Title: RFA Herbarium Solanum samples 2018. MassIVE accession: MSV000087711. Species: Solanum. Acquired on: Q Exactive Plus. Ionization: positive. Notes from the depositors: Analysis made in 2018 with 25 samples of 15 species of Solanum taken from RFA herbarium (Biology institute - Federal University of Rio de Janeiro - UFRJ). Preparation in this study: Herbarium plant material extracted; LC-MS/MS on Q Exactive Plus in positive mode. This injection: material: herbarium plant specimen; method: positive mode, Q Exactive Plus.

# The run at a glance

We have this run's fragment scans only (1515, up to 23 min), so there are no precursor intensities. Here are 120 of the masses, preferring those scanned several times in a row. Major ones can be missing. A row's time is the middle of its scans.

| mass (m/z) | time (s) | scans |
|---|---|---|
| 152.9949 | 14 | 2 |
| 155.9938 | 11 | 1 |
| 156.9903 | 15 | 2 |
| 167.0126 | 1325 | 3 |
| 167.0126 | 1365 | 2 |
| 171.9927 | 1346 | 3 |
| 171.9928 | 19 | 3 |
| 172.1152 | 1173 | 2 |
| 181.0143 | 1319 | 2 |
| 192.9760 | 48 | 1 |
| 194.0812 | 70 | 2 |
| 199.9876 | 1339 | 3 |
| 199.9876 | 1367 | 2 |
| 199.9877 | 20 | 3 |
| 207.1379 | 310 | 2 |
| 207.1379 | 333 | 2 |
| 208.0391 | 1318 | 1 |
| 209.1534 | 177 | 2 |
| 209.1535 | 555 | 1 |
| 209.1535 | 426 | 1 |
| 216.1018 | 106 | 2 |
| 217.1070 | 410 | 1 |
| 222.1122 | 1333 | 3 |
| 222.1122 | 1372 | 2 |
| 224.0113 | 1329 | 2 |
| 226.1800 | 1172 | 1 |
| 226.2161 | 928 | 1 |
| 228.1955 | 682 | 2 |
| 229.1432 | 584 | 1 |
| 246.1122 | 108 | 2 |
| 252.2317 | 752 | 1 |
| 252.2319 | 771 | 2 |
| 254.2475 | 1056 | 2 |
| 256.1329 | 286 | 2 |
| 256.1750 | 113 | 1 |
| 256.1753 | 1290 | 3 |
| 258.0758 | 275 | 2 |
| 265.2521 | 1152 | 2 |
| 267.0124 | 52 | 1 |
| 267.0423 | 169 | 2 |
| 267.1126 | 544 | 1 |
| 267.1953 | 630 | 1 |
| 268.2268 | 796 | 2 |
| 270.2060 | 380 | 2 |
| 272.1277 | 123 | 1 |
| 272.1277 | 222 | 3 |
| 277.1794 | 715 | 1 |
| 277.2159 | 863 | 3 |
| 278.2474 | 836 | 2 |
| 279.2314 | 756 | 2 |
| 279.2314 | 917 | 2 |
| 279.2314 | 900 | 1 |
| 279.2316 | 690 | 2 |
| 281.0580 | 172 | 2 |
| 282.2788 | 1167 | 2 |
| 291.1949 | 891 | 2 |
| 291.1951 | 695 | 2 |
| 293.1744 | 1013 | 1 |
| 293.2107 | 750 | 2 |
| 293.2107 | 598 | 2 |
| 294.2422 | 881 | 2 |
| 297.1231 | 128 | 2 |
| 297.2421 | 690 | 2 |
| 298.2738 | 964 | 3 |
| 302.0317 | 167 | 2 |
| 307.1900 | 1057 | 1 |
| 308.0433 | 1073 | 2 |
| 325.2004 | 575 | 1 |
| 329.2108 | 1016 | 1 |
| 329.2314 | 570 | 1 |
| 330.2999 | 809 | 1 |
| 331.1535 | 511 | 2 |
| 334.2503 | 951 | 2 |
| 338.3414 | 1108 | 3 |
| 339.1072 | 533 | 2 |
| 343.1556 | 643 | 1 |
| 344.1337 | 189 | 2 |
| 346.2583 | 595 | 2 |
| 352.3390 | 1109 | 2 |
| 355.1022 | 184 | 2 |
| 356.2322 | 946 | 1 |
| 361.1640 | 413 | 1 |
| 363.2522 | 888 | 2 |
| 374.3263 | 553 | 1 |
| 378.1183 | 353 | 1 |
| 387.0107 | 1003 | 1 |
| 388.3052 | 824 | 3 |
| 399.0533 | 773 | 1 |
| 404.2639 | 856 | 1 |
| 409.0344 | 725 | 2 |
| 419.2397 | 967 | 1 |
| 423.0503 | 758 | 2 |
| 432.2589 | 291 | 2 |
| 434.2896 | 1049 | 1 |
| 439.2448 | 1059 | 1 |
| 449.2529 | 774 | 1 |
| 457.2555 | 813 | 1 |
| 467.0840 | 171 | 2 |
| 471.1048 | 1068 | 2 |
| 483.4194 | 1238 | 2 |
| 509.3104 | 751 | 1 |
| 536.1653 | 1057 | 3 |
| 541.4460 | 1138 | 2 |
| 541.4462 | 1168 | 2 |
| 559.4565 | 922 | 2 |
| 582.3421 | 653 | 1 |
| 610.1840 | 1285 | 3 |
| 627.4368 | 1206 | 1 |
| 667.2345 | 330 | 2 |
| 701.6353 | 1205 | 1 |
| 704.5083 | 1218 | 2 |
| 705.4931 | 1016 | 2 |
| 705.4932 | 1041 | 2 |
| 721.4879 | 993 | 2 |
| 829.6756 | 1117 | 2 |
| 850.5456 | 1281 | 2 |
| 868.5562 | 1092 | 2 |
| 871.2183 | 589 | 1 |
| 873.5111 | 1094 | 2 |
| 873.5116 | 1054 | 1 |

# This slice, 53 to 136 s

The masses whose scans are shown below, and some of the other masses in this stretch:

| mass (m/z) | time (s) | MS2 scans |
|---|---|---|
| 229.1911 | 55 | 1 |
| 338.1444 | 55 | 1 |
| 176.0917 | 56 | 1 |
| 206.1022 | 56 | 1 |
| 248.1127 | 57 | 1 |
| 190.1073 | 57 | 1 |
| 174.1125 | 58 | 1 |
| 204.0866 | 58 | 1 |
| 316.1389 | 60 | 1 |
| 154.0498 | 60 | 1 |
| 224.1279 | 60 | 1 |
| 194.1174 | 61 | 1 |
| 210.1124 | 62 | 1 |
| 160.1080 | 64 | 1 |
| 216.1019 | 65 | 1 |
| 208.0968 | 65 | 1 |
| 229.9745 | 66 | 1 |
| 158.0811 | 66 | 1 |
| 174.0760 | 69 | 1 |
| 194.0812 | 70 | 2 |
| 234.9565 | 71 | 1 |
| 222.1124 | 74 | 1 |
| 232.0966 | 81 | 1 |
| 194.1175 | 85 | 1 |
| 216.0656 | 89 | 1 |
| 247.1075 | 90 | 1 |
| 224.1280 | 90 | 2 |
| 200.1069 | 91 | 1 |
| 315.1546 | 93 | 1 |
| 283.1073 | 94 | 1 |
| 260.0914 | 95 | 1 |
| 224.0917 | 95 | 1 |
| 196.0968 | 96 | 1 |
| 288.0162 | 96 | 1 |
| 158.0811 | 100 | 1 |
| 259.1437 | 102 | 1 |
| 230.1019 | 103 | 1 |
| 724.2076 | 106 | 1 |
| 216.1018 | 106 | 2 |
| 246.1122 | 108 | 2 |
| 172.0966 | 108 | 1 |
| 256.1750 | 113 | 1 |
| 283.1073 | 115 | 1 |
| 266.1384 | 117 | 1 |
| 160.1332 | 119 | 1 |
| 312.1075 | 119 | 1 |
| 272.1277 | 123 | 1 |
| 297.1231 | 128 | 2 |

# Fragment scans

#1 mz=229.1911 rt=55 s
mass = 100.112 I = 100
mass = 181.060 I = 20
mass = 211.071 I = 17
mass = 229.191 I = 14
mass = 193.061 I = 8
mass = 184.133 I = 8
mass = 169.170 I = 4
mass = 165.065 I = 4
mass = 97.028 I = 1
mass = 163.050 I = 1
Low-mass fragments fit 100.112 C6H14N+. Candidate ion formulas, none certain: C12H25N2O2+, score 0.16.

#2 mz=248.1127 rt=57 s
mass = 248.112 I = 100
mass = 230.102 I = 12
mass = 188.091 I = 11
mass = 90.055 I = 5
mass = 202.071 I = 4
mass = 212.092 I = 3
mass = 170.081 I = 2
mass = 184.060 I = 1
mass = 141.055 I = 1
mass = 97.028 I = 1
Ion C10H18NO6+, likely [M+H]+ of C10H17NO6; structure open.
Assigned peaks: 90.055 C3H8NO2+; 97.028 C5H5O2+; 141.055 C7H9O3+; 170.081 C8H12NO3+; 184.060 C8H10NO4+; 188.091 C8H14NO4+; 202.071 C8H12NO5+; 212.092 C10H14NO4+; 230.102 C10H16NO5+; 248.112 precursor

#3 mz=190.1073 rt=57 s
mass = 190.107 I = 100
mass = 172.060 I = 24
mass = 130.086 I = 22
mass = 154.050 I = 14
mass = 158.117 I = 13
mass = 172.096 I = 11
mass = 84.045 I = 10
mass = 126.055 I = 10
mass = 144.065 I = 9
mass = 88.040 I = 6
Composition C8H16NO4+; not identified further.
Assigned peaks: 84.045 C4H6NO+; 88.040 C3H6NO2+; 126.055 C6H8NO2+; 130.086 C6H12NO2+; 144.065 C6H10NO3+; 172.096 C8H14NO3+; 190.107 precursor

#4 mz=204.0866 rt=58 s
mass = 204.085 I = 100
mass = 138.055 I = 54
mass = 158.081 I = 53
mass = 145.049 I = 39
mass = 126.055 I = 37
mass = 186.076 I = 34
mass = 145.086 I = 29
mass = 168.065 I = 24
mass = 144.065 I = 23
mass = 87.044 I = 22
Composition C8H14NO5+; not identified further.
Assigned peaks: 87.044 C4H7O2+; 126.055 C6H8NO2+; 138.055 C7H8NO2+; 144.065 C6H10NO3+; 145.049 C6H9O4+; 145.086 C7H13O3+; 158.081 C7H12NO3+; 168.065 C8H10NO3+; 186.076 C8H12NO4+; 204.085 precursor

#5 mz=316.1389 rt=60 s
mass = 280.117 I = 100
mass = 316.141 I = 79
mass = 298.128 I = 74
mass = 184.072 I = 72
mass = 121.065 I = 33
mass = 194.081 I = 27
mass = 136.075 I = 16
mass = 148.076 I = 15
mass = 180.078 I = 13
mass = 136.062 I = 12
Precursor loses H2O to 298.128, 2 H2O to 280.117, C6H12O6 to 136.075. Low-mass fragments fit 136.075 C8H10NO+, 136.062 C5H6N5+, 121.065 C8H9O+.

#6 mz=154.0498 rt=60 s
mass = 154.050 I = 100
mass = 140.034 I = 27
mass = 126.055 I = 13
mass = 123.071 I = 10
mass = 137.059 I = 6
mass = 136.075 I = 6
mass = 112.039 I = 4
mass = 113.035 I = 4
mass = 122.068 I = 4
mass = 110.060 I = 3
Ion C7H8NO3+, likely [M+H]+ of C7H7NO3; structure open.
Assigned peaks: 110.060 C6H8NO+; 112.039 C5H6NO2+; 126.055 C6H8NO2+; 140.034 C6H6NO3+; 154.050 precursor

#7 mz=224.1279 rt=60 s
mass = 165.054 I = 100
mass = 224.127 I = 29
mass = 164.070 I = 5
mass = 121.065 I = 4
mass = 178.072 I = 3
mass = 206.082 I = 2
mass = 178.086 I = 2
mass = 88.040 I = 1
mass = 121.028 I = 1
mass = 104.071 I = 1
Composition C12H18NO3+; not identified further.
Assigned peaks: 121.065 C8H9O+; 164.070 C9H10NO2+; 165.054 C9H9O3+; 224.127 precursor

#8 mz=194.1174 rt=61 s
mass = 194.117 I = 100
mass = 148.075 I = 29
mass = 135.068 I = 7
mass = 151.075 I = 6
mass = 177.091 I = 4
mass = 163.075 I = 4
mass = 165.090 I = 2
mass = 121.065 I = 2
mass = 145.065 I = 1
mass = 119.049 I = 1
Composition C11H16NO2+; not identified further. Likely class: Tetrahydroisoquinolines.
Assigned peaks: 119.049 C8H7O+; 121.065 C8H9O+; 135.068 C8H9NO+•; 145.065 C10H9O+; 148.075 C9H10NO+; 151.075 C9H11O2+; 163.075 C10H11O2+; 165.090 C10H13O2+; 177.091 C11H13O2+; 194.117 precursor

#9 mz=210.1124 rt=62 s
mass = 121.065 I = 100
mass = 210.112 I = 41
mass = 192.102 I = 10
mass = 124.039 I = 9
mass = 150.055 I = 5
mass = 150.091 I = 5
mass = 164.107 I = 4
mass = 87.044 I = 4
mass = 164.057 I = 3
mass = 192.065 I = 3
Composition C11H16NO3+; not identified further.
Assigned peaks: 121.065 C8H9O+; 124.039 C6H6NO2+; 150.055 C8H8NO2+; 150.091 C9H12NO+; 164.107 C10H14NO+; 192.102 C11H14NO2+; 210.112 precursor

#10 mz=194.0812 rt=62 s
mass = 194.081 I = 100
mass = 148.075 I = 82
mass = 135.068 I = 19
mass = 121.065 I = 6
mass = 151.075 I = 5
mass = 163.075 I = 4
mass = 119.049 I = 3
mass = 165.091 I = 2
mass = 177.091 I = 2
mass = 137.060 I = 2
Composition C10H12NO3+; not identified further.
Assigned peaks: 119.049 C8H7O+; 121.065 C8H9O+; 135.068 C8H9NO+•; 148.075 C9H10NO+; 151.075 C9H11O2+; 194.081 precursor

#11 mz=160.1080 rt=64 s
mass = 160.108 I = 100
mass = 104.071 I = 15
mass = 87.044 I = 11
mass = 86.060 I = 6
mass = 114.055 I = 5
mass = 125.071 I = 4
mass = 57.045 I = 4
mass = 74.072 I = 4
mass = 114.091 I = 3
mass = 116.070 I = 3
Tentatively 4-[(N'-methylcarbamimidoyl)amino]butanoic acid, CN=C(N)NCCCC(=O)O (C6H13N3O2, [M+H]+).
Assigned peaks: 57.045 C2H5N2+; 86.060 C4H8NO+; 87.044 C4H7O2+; 104.071 C4H10NO2+; 114.055 C5H8NO2+; 116.070 C5H10NO2+; 125.071 C6H9N2O+; 160.108 precursor
Ranked candidates for C6H13N3O2 [M+H]+: 4-[(N'-methylcarbamimidoyl)amino]butanoic acid, CN=C(N)NCCCC(=O)O, p=54%; something else, p=46%

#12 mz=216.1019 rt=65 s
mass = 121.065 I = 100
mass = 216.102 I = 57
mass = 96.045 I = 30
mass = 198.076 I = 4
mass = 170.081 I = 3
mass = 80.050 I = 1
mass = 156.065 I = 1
Ion C13H14NO2+, likely [M+H]+ of C13H13NO2; structure open.
Assigned peaks: 96.045 C5H6NO+; 121.065 C8H9O+; 216.102 precursor
Ranked candidates for C13H14NO2 [M]+: Oc1ccc(CC[n+]2cccc(O)c2)cc1 (in silico), p=19%; something else, p=81%

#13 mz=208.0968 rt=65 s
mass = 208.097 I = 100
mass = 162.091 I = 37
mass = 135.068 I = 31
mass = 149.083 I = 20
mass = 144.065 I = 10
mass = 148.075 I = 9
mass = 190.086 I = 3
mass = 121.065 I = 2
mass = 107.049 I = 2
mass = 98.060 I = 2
Composition C11H14NO3+; not identified further. Likely class: Carboxylic acids and derivatives.
Assigned peaks: 98.060 C5H8NO+; 107.049 C7H7O+; 121.065 C8H9O+; 135.068 C8H9NO+•; 144.065 C6H10NO3+; 148.075 C9H10NO+; 149.083 C9H11NO+•; 162.091 C10H12NO+; 190.086 C11H12NO2+; 208.097 precursor

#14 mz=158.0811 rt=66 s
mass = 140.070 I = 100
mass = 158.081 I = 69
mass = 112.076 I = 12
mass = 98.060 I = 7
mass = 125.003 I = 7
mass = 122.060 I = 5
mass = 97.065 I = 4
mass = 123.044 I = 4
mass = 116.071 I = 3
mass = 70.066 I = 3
Ion C7H12NO3+, likely [M+H]+ of C7H11NO3; structure open.
Assigned peaks: 98.060 C5H8NO+; 112.076 C6H10NO+; 122.060 C7H8NO+; 140.070 C7H10NO2+; 158.081 precursor

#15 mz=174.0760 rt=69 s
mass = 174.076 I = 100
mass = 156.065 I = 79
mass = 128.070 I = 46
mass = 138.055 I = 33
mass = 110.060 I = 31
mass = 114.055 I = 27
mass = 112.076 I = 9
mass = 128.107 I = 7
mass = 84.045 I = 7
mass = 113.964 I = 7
Composition C7H12NO4+; not identified further.
Assigned peaks: 84.045 C4H6NO+; 110.060 C6H8NO+; 112.076 C6H10NO+; 114.055 C5H8NO2+; 128.070 C6H10NO2+; 138.055 C7H8NO2+; 156.065 C7H10NO3+; 174.076 precursor

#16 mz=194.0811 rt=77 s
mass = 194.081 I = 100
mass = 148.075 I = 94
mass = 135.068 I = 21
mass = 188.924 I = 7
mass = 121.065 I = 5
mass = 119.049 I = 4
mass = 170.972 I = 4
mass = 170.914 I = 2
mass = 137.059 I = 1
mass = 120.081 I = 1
Composition C10H12NO3+; not identified further.
Assigned peaks: 119.049 C8H7O+; 121.065 C8H9O+; 135.068 C8H9NO+•; 148.075 C9H10NO+; 194.081 precursor

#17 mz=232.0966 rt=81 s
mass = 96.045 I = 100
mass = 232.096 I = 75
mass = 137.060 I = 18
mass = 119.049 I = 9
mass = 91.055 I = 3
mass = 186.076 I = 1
Ion C13H14NO3+, likely [M+H]+ of C13H13NO3; structure open.
Assigned peaks: 96.045 C5H6NO+; 119.049 C8H7O+; 137.060 C8H9O2+; 232.096 precursor

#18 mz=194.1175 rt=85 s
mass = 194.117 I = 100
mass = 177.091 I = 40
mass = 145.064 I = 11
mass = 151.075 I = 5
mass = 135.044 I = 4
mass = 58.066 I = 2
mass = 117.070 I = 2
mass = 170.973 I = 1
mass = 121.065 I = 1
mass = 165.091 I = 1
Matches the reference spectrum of Salsoline. Formula C11H15NO2, ion [M+H]+, structure COc1cc2c(cc1O)CCNC2C.
Assigned peaks: 117.070 C9H9+; 145.064 C10H9O+; 151.075 C9H11O2+; 165.091 C10H13O2+; 177.091 C11H13O2+; 194.117 precursor

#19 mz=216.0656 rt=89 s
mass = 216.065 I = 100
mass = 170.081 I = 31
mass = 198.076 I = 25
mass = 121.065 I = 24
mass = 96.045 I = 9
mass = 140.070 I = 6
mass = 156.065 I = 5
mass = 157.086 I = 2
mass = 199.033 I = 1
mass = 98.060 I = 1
Low-mass fragments fit 140.070 C7H10NO2+, 121.065 C8H9O+, 96.045 C5H6NO+.

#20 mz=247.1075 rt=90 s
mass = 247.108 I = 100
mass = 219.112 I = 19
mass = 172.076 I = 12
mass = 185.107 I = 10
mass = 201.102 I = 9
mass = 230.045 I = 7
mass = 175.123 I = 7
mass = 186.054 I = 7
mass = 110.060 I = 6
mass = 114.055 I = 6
Ion C13H15N2O3+, likely [M+H]+ of C13H14N2O3; structure open.
Assigned peaks: 110.060 C6H8NO+; 114.055 C5H8NO2+; 172.076 C11H10NO+; 175.123 C11H15N2+; 185.107 C12H13N2+; 186.054 C11H8NO2+; 201.102 C12H13N2O+; 219.112 C12H15N2O2+; 247.108 precursor

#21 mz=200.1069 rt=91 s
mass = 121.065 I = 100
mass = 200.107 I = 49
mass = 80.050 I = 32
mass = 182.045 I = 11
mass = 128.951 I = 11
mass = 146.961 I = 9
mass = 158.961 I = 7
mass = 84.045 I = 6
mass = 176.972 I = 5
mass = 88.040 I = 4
Composition C13H14NO+; not identified further.
Assigned peaks: 80.050 C5H6N+; 84.045 C4H6NO+; 121.065 C8H9O+; 200.107 precursor
Ranked candidates: 4-(2-pyridin-1-ium-1-ylethyl)phenolate, [O-]c1ccc(CC[n+]2ccccc2)cc1 as [M]+, p=49%; 2-(2-pyridin-1-ium-1-ylethyl)phenol, Oc1ccccc1CC[n+]1ccccc1 as [M]+, p=7%; something else, p=44%

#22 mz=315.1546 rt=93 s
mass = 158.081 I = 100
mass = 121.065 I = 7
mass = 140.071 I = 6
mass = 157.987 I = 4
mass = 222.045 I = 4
Composition C14H23N2O6+; not identified further.
Assigned peaks: 121.065 C8H9O+; 140.071 C7H10NO2+; 158.081 C7H12NO3+

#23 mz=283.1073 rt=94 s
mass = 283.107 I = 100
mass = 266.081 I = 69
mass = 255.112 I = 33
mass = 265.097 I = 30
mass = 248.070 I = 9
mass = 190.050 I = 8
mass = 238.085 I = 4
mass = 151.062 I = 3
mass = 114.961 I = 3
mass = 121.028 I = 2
Ion C16H15N2O3+, likely [M+H]+ of C16H14N2O3; structure open.
Assigned peaks: 190.050 C10H8NO3+; 238.085 C15H12NO2+; 248.070 C16H10NO2+; 255.112 C15H15N2O2+; 265.097 C16H13N2O2+; 266.081 C16H12NO3+; 283.107 precursor
Ranked candidates for C16H14N2O3 [M+H]+: O=C1Nc2ccccc2C12NCCc1cc(O)c(O)cc12, p=15%; something else, p=85%

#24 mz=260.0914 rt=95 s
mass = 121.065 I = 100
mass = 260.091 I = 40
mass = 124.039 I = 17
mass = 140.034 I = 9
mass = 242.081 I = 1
Ion C14H14NO4+, likely [M+H]+ of C14H13NO4; structure open.
Assigned peaks: 121.065 C8H9O+; 124.039 C6H6NO2+; 140.034 C6H6NO3+; 260.091 precursor

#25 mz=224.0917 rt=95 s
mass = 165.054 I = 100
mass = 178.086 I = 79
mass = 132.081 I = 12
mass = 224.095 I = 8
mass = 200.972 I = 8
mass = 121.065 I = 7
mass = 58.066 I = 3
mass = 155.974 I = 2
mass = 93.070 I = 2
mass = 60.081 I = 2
Ion C11H14NO4+, likely [M+H]+ of C11H13NO4; structure open. Likely class: Carboxylic acids and derivatives.
Assigned peaks: 121.065 C8H9O+; 132.081 C9H10N+; 165.054 C9H9O3+; 178.086 C10H12NO2+

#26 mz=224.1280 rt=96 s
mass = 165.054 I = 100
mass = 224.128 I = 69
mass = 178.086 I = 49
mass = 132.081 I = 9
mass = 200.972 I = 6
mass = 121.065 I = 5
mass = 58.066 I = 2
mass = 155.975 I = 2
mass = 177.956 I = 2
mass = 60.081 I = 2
Composition C12H18NO3+; not identified further.
Assigned peaks: 121.065 C8H9O+; 132.081 C9H10N+; 165.054 C9H9O3+; 178.086 C10H12NO2+; 224.128 precursor

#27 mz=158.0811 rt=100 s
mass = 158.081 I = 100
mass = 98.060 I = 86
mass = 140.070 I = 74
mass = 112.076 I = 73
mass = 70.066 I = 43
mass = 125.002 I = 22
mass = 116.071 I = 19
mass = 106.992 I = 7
Ion C7H12NO3+, likely [M+H]+ of C7H11NO3; structure open.
Assigned peaks: 70.066 C4H8N+; 98.060 C5H8NO+; 112.076 C6H10NO+; 116.071 C5H10NO2+; 140.070 C7H10NO2+; 158.081 precursor

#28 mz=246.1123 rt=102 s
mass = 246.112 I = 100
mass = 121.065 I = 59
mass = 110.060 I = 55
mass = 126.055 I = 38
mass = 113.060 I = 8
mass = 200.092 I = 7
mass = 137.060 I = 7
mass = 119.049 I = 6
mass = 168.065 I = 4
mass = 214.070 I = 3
Composition C14H16NO3+; not identified further.
Assigned peaks: 110.060 C6H8NO+; 113.060 C6H9O2+; 119.049 C8H7O+; 121.065 C8H9O+; 126.055 C6H8NO2+; 137.060 C8H9O2+; 168.065 C8H10NO3+; 246.112 precursor

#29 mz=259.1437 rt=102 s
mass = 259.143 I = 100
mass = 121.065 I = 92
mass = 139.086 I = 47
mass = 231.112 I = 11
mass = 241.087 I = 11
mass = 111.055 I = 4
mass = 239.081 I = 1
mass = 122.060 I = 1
Ion C15H19N2O2+, likely [M+H]+ of C15H18N2O2; structure open.
Assigned peaks: 111.055 C5H7N2O+; 121.065 C8H9O+; 139.086 C7H11N2O+; 231.112 C13H15N2O2+; 259.143 precursor
Ranked candidates for C15H18N2O2 [M+H]+: 4-[2-[(6-ethoxy-2-pyridinyl)amino]ethyl]phenol, CCOc1cccc(NCCc2ccc(O)cc2)n1, p=19%; something else, p=81%

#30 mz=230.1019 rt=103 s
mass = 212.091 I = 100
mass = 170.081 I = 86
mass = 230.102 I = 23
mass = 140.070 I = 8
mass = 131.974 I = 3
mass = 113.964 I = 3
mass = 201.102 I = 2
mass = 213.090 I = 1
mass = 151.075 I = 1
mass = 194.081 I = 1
Composition C10H16NO5+; not identified further.
Assigned peaks: 140.070 C7H10NO2+; 170.081 C8H12NO3+; 212.091 C10H14NO4+; 230.102 precursor

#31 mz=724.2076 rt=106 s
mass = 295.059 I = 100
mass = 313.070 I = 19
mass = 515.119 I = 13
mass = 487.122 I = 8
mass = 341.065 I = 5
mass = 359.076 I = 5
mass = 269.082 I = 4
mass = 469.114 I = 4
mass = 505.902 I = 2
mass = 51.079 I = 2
Composition C32H38NO18+; not identified further.
Assigned peaks: 295.059 C17H11O5+; 313.070 C17H13O6+; 341.065 C18H13O7+; 359.076 C18H15O8+; 487.122 C24H23O11+; 515.119 C25H23O12+

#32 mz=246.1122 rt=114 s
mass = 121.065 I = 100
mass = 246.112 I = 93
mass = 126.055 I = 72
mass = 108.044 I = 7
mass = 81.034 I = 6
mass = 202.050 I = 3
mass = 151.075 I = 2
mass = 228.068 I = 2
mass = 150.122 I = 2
Ion formula probably C14H16NO3+.
Assigned peaks: 81.034 C5H5O+; 108.044 C6H6NO+; 121.065 C8H9O+; 126.055 C6H8NO2+; 246.112 precursor

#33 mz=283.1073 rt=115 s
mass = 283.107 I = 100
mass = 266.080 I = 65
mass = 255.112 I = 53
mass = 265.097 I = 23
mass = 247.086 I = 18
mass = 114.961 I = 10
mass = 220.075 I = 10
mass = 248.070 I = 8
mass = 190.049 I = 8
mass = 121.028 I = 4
Ion C16H15N2O3+, likely [M+H]+ of C16H14N2O3; structure open.
Assigned peaks: 121.028 C7H5O2+; 190.049 C10H8NO3+; 220.075 C15H10NO+; 247.086 C16H11N2O+; 248.070 C16H10NO2+; 255.112 C15H15N2O2+; 265.097 C16H13N2O2+; 266.080 C16H12NO3+; 283.107 precursor
Ranked candidates for C16H14N2O3 [M+H]+: O=C1Nc2ccccc2C12NCCc1cc(O)c(O)cc12, p=15%; something else, p=85%

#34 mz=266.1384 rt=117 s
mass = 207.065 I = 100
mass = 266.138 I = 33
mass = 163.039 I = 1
Composition C14H20NO4+; not identified further.
Assigned peaks: 207.065 C11H11O4+; 266.138 precursor

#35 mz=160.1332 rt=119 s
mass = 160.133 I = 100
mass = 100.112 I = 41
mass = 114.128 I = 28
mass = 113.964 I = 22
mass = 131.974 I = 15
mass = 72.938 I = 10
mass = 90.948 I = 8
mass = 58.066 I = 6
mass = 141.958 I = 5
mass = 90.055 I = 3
Composition C8H18NO2+; not identified further. Likely class: Carboxylic acids and derivatives.
Assigned peaks: 58.066 C3H8N+; 90.055 C3H8NO2+; 100.112 C6H14N+; 114.128 C7H16N+; 160.133 precursor

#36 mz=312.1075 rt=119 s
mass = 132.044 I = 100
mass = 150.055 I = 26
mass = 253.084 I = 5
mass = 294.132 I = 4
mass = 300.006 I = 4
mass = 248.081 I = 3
Ion C14H18NO7+, likely [M+H]+ of C14H17NO7; structure open.
Assigned peaks: 132.044 C8H6NO+; 150.055 C8H8NO2+
Ranked candidates for C14H17NO7 [M+H]+: Dhurrin, N#CC(OC1OC(CO)C(O)C(O)C1O)c1ccc(O)cc1, p=28%; OCC1OC(On2cc(O)c3ccccc32)C(O)C(O)C1O, p=7%; N#CC(OC1OC(CO)C(O)C(O)C1O)c1cccc(O)c1, p=3%; something else, p=62%

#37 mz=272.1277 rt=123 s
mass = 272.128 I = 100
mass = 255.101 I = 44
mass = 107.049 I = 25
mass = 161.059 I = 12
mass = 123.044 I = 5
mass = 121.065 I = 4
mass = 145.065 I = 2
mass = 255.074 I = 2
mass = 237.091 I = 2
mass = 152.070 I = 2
C16H17NO3, seen as [M+H]+. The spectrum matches Higenamine, Oc1ccc(CC2NCCc3cc(O)c(O)cc32)cc1 (MSI level 2). Stereochemistry is not determined.
Assigned peaks: 107.049 C7H7O+ hydroxybenzyl; 123.044 C7H7O2+; 145.065 C10H9O+; 161.059 C10H9O2+; 237.091 C16H13O2+; 255.101 C16H15O3+; 272.128 precursor

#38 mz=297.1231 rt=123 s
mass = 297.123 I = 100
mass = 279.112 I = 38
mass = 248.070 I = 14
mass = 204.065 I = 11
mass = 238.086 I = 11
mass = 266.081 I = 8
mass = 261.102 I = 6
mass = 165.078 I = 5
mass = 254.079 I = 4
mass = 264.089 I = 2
Ion C17H17N2O3+, likely [M+H]+ of C17H16N2O3; structure open.
Assigned peaks: 165.078 C9H11NO2+•; 204.065 C11H10NO3+; 238.086 C15H12NO2+; 248.070 C16H10NO2+; 261.102 C17H13N2O+; 266.081 C16H12NO3+; 279.112 C17H15N2O2+; 297.123 precursor

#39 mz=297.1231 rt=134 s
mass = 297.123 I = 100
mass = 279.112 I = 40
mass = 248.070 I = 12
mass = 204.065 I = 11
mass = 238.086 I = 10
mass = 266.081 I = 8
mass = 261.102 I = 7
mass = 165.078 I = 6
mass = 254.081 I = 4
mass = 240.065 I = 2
Ion C17H17N2O3+, likely [M+H]+ of C17H16N2O3; structure open.
Assigned peaks: 165.078 C9H11NO2+•; 204.065 C11H10NO3+; 238.086 C15H12NO2+; 240.065 C14H10NO3+; 248.070 C16H10NO2+; 254.081 C15H12NO3+; 261.102 C17H13N2O+; 266.081 C16H12NO3+; 279.112 C17H15N2O2+; 297.123 precursor

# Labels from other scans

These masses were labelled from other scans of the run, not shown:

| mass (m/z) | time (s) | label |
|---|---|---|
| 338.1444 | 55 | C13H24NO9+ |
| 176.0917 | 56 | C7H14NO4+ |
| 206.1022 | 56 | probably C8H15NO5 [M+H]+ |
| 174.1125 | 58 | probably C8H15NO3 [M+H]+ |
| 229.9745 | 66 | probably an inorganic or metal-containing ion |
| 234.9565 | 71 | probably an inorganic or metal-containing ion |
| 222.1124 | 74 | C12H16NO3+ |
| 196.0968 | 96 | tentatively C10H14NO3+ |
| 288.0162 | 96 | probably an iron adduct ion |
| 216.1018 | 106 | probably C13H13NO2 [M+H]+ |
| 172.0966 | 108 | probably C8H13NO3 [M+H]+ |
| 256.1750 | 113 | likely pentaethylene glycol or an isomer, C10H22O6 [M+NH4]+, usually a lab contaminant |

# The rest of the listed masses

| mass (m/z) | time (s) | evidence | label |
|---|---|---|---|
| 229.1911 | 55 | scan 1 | unknown |
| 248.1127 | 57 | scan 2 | probably C10H17NO6 [M+H]+ |
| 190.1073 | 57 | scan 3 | C8H16NO4+ |
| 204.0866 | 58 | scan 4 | C8H14NO5+ |
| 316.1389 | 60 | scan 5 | unknown |
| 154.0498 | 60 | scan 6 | probably C7H7NO3 [M+H]+ |
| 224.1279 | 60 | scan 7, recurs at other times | C12H18NO3+ (perhaps background, or a peak's tail) |
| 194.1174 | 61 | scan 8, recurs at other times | C11H16NO2+ (perhaps background, or a peak's tail) |
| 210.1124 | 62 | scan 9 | C11H16NO3+ |
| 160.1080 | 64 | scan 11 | tentatively 4-[(N'-methylcarbamimidoyl)amino]butanoic acid, C6H13N3O2 [M+H]+ |
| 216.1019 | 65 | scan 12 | probably C13H13NO2 [M+H]+ |
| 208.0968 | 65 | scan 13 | C11H14NO3+ |
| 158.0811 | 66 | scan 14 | probably C7H11NO3 [M+H]+ |
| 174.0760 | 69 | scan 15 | C7H12NO4+ |
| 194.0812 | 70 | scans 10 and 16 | C10H12NO3+ |
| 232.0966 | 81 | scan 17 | probably C13H13NO3 [M+H]+ |
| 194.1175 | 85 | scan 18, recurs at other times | putatively Salsoline, C11H15NO2 [M+H]+ (perhaps background, or a peak's tail) |
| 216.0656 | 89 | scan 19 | unknown |
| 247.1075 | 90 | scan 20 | probably C13H14N2O3 [M+H]+ |
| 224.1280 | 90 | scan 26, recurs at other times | C12H18NO3+ (perhaps background, or a peak's tail) |
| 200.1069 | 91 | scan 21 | C13H14NO+ |
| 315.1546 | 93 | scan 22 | C14H23N2O6+ |
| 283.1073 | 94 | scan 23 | probably C16H14N2O3 [M+H]+ |
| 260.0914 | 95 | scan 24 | probably C14H13NO4 [M+H]+ |
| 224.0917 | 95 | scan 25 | probably C11H13NO4 [M+H]+ |
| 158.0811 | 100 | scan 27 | probably C7H11NO3 [M+H]+ |
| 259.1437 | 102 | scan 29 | probably C15H18N2O2 [M+H]+ |
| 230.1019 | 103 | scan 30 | C10H16NO5+ |
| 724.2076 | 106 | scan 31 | C32H38NO18+ |
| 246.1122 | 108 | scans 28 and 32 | C14H16NO3+ |
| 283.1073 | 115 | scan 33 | probably C16H14N2O3 [M+H]+ |
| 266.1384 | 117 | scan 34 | C14H20NO4+ |
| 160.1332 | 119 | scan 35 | C8H18NO2+ |
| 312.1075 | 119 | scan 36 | probably C14H17NO7 [M+H]+ |
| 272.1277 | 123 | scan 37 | putatively Higenamine, C16H17NO3 [M+H]+ |
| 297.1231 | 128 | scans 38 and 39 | probably C17H16N2O3 [M+H]+ |